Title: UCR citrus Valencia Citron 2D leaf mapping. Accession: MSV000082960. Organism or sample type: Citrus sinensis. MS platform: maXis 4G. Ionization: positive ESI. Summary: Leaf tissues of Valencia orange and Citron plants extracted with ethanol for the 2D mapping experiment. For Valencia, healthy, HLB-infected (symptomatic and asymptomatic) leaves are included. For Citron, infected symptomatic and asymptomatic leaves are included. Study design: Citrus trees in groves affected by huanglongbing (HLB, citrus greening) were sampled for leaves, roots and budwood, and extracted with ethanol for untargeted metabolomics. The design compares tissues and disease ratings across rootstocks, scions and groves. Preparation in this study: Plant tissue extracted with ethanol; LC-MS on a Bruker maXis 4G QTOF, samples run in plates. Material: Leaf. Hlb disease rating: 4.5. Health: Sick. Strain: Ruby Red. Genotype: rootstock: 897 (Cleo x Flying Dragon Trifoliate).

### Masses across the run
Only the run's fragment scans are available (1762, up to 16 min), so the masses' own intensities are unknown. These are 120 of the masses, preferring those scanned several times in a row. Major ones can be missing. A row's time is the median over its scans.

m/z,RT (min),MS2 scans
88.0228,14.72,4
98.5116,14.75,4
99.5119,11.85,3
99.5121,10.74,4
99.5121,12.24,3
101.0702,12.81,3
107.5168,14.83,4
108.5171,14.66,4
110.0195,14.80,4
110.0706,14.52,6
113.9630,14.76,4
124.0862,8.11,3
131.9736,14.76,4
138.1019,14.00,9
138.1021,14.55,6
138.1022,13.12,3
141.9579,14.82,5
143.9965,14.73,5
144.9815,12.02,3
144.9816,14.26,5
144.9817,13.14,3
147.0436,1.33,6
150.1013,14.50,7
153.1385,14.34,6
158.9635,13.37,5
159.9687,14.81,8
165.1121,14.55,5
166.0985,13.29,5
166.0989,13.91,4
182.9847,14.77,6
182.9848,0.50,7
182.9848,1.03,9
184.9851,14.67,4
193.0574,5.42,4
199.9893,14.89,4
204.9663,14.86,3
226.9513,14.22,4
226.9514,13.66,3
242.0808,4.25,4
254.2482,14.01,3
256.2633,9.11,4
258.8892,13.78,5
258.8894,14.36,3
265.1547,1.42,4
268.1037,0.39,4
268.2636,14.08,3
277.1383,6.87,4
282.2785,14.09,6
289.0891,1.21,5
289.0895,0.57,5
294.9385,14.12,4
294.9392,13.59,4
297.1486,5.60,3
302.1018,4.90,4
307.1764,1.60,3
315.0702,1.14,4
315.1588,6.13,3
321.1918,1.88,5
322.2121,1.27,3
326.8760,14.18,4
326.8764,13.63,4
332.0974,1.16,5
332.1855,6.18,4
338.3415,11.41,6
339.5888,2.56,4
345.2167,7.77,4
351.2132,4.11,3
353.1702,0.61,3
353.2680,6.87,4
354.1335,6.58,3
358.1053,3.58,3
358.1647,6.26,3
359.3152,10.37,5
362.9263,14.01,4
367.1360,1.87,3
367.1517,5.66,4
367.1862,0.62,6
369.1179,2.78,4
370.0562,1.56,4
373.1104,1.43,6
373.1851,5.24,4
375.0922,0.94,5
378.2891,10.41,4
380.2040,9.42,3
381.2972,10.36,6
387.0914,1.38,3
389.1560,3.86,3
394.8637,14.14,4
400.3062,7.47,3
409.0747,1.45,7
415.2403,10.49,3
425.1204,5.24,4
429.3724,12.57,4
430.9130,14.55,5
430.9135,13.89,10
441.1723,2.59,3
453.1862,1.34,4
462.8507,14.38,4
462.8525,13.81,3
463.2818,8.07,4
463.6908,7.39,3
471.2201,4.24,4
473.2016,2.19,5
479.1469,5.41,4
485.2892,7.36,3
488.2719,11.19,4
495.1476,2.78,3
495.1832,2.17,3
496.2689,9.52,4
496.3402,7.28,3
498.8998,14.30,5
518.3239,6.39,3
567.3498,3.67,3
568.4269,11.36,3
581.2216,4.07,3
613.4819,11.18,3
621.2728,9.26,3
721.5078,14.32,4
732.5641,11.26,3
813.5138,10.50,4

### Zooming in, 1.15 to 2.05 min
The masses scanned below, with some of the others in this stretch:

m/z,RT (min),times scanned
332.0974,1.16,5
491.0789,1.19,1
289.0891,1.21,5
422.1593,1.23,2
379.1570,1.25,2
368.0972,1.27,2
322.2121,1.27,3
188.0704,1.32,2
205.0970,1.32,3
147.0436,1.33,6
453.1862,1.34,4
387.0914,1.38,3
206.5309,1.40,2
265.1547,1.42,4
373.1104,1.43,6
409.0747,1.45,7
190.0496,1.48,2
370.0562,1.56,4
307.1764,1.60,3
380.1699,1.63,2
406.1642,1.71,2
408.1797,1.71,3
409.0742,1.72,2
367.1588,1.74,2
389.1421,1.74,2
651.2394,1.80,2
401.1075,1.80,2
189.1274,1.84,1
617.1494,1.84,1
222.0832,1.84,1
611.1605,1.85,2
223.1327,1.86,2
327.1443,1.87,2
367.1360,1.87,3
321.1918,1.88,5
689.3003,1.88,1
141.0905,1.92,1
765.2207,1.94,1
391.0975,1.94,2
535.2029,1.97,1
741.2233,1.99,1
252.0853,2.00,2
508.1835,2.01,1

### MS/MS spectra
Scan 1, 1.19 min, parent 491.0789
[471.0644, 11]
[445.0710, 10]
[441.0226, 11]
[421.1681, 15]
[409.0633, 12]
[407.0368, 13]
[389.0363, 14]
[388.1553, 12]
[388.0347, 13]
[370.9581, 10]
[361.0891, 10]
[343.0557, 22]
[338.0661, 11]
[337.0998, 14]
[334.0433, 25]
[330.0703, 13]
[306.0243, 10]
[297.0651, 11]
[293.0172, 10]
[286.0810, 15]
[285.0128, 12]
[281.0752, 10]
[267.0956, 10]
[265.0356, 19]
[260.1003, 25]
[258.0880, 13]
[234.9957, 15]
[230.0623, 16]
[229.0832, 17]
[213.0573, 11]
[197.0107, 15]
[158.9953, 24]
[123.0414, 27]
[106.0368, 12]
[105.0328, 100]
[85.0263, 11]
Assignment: Losses from the precursor: CH2O2 to 445.0710. Ranked ion formulas (unconfirmed): C18H23N2O10S2+ 0.24. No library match.

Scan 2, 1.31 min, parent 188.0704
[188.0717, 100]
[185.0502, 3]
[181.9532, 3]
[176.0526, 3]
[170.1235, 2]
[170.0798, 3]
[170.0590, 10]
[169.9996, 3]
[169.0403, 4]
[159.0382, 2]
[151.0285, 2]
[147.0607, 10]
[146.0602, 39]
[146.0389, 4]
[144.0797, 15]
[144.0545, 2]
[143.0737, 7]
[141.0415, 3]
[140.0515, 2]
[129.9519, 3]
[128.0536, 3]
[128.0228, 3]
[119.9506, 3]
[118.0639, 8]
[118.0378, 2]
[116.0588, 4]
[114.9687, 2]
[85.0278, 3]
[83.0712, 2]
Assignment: The ion is C11H10NO2+.
Peaks:
85.0278 C4H5O2+
118.0639 C8H8N+ (loss of C3H2O2)
144.0797 C10H10N+ (loss of CO2)
146.0602 C9H8NO+ (loss of C2H2O)
170.0590 C11H8NO+ (loss of H2O)
188.0717 precursor

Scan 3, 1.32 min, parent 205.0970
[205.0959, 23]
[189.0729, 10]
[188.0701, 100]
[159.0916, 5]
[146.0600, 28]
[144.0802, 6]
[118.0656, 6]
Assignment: [M+H]+ of Tryptophan (C11H12N2O2); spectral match. NC(Cc1c[nH]c2ccccc12)C(=O)O The isomer O=C(O)CNCc1c[nH]c2ccccc12 fits about as well. (Organoheterocyclic compounds > Indoles and derivatives).
Peaks:
118.0656 C8H8N+ (loss of C3H5NO2)
144.0802 C10H10N+ (loss of CH3NO2)
146.0600 C9H8NO+ (loss of C2H5NO)
159.0916 C10H11N2+ (loss of CH2O2)
188.0701 C11H10NO2+ (loss of NH3)
205.0959 precursor

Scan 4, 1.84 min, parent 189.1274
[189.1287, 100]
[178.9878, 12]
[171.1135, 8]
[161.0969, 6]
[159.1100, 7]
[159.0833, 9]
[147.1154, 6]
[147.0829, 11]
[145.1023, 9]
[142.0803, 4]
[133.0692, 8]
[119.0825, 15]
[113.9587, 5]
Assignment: The ion is C13H17O+. This scan alone may not settle the call.

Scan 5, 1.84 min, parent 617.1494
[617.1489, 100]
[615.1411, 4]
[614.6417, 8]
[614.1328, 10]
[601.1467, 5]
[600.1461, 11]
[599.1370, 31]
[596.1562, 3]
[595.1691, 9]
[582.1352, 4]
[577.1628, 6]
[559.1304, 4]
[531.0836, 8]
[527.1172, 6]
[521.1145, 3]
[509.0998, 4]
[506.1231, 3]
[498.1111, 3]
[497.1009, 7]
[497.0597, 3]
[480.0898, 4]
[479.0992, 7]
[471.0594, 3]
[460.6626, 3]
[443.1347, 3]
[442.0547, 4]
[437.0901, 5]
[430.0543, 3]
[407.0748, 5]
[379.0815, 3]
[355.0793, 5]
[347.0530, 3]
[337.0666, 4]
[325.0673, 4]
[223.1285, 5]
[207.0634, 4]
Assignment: Tentative composition C27H30NaO15+.
Ranked candidates for C27H30O15 [M+Na]+:
0.34 Vicenin 2, O=c1cc(-c2ccc(O)cc2)oc2c(C3OC(CO)C(O)C(O)C3O)c(O)c(C3OC(CO)C(O)C(O)C3O)c(O)c12
0.09 O=c1c(-c2ccc(O)cc2)coc2c(C3OC(CO)C(O)C(O)C3O)c(O)c(C3OC(CO)C(O)C(O)C3O)c(O)c12
0.57 other
Peaks:
223.1285 C11H20NaO3+
347.0530 C18H12NaO6+
407.0748 C20H16NaO8+
497.0597 C20H17O15+
497.1009 C23H22NaO11+
599.1370 C27H28NaO14+ (loss of H2O)
617.1489 precursor

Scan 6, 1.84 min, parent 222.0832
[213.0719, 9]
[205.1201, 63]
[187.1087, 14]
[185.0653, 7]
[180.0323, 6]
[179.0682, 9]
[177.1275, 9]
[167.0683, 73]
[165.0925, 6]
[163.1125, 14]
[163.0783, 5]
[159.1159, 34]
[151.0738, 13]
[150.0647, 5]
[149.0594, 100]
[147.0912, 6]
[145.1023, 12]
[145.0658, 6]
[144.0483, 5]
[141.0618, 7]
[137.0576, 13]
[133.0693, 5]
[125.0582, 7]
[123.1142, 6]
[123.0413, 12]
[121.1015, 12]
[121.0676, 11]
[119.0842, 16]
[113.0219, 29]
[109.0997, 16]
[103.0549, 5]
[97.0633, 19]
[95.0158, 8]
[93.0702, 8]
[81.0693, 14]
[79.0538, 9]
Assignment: No confident formula. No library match.

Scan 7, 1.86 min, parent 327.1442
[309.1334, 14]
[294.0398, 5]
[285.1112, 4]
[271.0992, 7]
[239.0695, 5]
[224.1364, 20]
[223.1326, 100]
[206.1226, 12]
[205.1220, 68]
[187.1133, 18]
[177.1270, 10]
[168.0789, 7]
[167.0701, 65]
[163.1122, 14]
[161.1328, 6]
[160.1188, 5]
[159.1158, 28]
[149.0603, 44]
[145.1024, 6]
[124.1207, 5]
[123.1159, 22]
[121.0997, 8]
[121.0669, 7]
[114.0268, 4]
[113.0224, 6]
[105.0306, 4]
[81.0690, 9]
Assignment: Tentative composition C16H23O7+.
Peaks:
81.0690 C6H9+
113.0224 C5H5O3+
121.0997 C9H13+
123.1159 C9H15+
145.1024 C11H13+
149.0603 C9H9O2+
159.1158 C12H15+
161.1328 C12H17+
163.1122 C11H15O+
167.0701 C9H11O3+
177.1270 C12H17O+
187.1133 C13H15O+
205.1220 C13H17O2+
223.1326 C13H19O3+
239.0695 C15H11O3+
309.1334 C16H21O6+ (loss of H2O)

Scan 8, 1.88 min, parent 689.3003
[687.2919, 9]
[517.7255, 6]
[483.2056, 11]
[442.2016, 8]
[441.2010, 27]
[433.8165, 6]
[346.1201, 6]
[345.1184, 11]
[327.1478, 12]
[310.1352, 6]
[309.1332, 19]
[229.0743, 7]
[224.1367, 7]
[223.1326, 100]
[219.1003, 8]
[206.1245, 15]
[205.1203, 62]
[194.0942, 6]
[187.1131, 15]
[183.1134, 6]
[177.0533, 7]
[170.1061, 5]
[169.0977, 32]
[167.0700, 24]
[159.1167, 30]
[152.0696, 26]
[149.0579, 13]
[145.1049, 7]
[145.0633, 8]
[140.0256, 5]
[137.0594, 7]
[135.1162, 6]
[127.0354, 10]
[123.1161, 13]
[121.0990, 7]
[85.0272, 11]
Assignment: Tentative composition C32H49O16+. Another ion of the same compound would help confirm this.
Peaks:
85.0272 C4H5O2+
123.1161 C9H15+
135.1162 C10H15+
137.0594 C8H9O2+
145.0633 C10H9O+
159.1167 C12H15+
167.0700 C9H11O3+
177.0533 C10H9O3+
187.1131 C13H15O+
205.1203 C13H17O2+
219.1003 C13H15O3+
223.1326 C13H19O3+
309.1332 C16H21O6+
345.1184 C15H21O9+
483.2056 C20H35O13+

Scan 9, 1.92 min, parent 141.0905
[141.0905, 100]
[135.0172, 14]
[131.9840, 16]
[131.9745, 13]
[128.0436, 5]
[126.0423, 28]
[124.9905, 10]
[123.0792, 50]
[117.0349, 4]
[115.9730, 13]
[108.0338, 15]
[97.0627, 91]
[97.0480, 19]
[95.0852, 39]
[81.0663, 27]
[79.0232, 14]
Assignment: Tentative composition C8H13O2+. Much of the strong signal is not assigned to this ion.

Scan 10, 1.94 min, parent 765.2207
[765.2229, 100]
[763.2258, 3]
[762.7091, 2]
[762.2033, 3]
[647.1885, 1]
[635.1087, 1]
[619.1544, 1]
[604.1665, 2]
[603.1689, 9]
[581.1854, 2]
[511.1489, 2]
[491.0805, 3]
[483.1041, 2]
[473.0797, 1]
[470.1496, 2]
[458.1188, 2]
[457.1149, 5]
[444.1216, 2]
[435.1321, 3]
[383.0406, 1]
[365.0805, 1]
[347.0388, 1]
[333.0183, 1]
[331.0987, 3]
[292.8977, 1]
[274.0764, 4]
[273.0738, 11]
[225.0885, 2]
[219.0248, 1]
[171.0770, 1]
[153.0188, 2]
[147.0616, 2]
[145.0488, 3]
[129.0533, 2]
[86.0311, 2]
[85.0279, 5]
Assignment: Tentative composition C33H42NaO19+. Likely class: Flavonoids.
Ranked candidates for C33H42O19 [M+Na]+:
0.10 Troxerutin, CC1OC(OCC2OC(Oc3c(-c4ccc(OCCO)c(OCCO)c4)oc4cc(OCCO)cc(O)c4c3=O)C(O)C(O)C2O)C(O)C(O)C1O
0.05 CC1OC(OC2C(CO)OC(Oc3c(-c4ccc(OCCO)c(OCCO)c4)oc4cc(OCCO)cc(O)c4c3=O)C(O)C2O)C(O)C(O)C1O
0.04 CC1OC(OCC2OC(Oc3c(-c4ccc(OCCO)c(O)c4)oc4cc(OCCO)cc(OCCO)c4c3=O)C(O)C(O)C2O)C(O)C(O)C1O
0.81 other
Peaks:
85.0279 C4H5O2+
145.0488 C6H9O4+
153.0188 C7H5O4+
171.0770 C10H12NaO+
219.0248 C9H8NaO5+
225.0885 C13H14NaO2+
473.0797 C15H21O17+
603.1689 C27H32NaO14+
619.1544 C25H31O18+
647.1885 C29H36NaO15+
765.2229 precursor

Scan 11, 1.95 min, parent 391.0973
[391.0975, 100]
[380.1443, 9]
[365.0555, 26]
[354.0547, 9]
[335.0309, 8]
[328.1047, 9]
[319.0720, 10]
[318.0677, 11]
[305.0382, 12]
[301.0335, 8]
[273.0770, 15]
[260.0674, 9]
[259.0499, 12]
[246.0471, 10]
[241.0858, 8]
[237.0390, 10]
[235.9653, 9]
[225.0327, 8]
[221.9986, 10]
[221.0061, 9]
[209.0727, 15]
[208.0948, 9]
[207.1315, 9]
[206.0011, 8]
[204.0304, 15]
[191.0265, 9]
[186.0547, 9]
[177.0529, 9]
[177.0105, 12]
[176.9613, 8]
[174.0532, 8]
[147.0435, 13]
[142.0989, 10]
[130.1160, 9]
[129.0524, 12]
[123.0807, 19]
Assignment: Tentative composition C17H20NaO9+. Another ion of the same compound would help confirm this.

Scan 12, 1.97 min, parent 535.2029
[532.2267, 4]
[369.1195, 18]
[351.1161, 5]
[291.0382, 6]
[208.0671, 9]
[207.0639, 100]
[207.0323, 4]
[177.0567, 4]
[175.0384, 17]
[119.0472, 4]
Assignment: Ion C23H35O14+, likely [M+H]+ of C23H34O14; structure open.
Ranked candidates for C23H34O14 [M+H]+:
0.20 COc1cc(C=CC(=O)OCC2OC(OCC(O)C(O)C(O)C(C)O)C(O)C(O)C2O)cc(OC)c1O (in silico)
0.80 other
Peaks:
175.0384 C10H7O3+
207.0639 C11H11O4+
351.1161 C10H23O13+
369.1195 C17H21O9+

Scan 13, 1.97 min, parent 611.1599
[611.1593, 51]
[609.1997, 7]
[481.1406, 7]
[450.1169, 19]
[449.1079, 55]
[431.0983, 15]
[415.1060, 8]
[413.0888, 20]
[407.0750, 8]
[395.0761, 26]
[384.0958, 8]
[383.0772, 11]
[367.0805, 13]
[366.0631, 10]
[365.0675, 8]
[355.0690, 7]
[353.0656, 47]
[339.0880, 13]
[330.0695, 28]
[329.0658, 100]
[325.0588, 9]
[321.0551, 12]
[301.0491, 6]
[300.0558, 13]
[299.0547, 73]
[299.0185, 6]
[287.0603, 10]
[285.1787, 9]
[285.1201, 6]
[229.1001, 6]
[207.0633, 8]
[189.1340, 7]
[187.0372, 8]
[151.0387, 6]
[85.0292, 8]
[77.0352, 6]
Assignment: Tentative: Meloside L (C27H30O16, [M+H]+), o1c(-c2ccc(O)c(O)c2)cc(=O)c2c(O)c(C3OC(CO)C(O)C(O)C3OC3OC(CO)C(O)C(O)C3O)c(O)cc12, or a close isomer. The spectrum does not separate it from O=c1cc(-c2ccc(O)c(O)c2)oc2c(C3OC(CO)C(O)C(O)C3OC3OC(CO)C(O)C(O)C3O)c(O)cc(O)c12. Compound class: Phenylpropanoids and polyketides > Flavonoids.
Peaks:
287.0603 C8H15O11+
299.0547 C16H11O6+
329.0658 C17H13O7+
339.0880 C19H15O6+
353.0656 C19H13O7+
367.0805 C20H15O7+
383.0772 C20H15O8+
431.0983 C21H19O10+
449.1079 C21H21O11+
611.1593 precursor

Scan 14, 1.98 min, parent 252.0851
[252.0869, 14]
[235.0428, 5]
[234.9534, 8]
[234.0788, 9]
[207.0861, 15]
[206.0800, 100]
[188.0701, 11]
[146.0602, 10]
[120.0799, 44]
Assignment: Tentatively n-carboxyacetyl-d-phenylalanine, O=C(O)CC(=O)NC(Cc1ccccc1)C(=O)O (C12H13NO5, [M+H]+). Likely class: Carboxylic acids and derivatives.
Ranked candidates for C12H13NO5 [M+H]+:
0.69 n-carboxyacetyl-d-phenylalanine, O=C(O)CC(=O)NC(Cc1ccccc1)C(=O)O
0.31 other
Peaks:
120.0799 C8H10N+
146.0602 C9H8NO+
188.0701 C11H10NO2+ (loss of CH2O2 + H2O)
206.0800 C11H12NO3+ (loss of CH2O2)
252.0869 precursor

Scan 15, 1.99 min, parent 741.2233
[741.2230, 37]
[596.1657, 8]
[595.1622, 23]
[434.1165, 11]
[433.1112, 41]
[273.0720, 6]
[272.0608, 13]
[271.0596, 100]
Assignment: Ion C33H41O19+, likely [M+H]+ of C33H40O19; structure open.
Peaks:
271.0596 C15H11O5+
433.1112 C21H21O10+
595.1622 C27H31O15+
741.2230 precursor

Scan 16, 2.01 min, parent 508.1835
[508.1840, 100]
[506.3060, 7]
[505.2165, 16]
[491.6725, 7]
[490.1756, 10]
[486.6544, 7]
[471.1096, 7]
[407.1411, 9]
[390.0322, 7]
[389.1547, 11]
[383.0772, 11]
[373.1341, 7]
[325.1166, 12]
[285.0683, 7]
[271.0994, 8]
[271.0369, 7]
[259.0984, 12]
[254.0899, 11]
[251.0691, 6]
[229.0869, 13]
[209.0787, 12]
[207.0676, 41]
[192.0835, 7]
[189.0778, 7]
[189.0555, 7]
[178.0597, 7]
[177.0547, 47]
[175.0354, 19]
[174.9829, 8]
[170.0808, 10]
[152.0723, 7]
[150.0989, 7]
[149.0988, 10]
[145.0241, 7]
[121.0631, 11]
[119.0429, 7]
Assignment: Tentative composition C24H30NO11+. This scan alone may not settle the call.

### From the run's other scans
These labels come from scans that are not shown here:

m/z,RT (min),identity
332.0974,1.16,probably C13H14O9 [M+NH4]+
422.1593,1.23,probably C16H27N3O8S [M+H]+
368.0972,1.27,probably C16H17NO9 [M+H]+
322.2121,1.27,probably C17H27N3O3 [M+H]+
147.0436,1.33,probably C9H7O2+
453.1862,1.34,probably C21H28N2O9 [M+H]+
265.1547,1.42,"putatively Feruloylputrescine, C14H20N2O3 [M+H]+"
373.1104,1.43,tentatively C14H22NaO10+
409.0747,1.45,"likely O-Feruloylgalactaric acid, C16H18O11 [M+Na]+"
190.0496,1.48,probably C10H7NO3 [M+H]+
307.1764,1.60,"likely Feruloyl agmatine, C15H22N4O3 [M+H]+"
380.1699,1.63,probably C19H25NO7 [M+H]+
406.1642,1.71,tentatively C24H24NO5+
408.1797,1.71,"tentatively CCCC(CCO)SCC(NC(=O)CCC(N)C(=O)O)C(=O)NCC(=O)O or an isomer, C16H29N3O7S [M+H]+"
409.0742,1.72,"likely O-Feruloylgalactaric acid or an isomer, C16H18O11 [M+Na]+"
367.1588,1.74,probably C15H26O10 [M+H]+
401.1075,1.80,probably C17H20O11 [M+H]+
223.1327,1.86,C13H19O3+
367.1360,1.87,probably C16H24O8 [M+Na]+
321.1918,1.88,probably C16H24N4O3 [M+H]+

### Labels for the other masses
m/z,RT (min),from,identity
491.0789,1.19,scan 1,not assigned
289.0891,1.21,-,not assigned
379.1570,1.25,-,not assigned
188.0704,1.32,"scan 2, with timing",probably [M+H-NH3]+ of the molecule that gives 205.0970 (putatively Tryptophan or an isomer)
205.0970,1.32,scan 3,"putatively Tryptophan or an isomer, C11H12N2O2 [M+H]+"
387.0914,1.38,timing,probably [M+H]+ of the molecule that gives 409.0747 (likely O-Feruloylgalactaric acid)
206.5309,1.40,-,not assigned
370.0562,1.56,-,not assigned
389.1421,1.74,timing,probably [M+Na]+ of the molecule that gives 367.1588 (C15H26O10)
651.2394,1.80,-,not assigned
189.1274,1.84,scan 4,probably C13H17O+
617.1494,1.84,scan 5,tentatively C27H30NaO15+
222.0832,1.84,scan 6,not assigned
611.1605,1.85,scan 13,"tentatively Meloside L or an isomer, C27H30O16 [M+H]+"
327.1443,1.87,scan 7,tentatively C16H23O7+
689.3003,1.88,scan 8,tentatively C32H49O16+
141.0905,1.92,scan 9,tentatively C8H13O2+ (the spectrum may be mixed)
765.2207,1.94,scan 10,tentatively C33H42NaO19+
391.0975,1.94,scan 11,tentatively C17H20NaO9+
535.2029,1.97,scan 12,probably C23H34O14 [M+H]+
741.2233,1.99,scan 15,probably C33H40O19 [M+H]+
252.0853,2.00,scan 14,"tentatively n-carboxyacetyl-d-phenylalanine, C12H13NO5 [M+H]+"
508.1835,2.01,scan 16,tentatively C24H30NO11+

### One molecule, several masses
- At 1.32 min, 2 masses probably come from one molecule, putatively Tryptophan or an isomer (C11H12N2O2): 205.0970 [M+H]+ and 188.0704 [M+H-NH3]+.
- At 1.45 min, 2 masses probably come from one molecule, likely O-Feruloylgalactaric acid (C16H18O11): 409.0747 [M+Na]+ and 387.0914 [M+H]+.
- At 1.74 min, 2 masses probably come from one molecule, C15H26O10: 367.1588 [M+H]+ and 389.1421 [M+Na]+.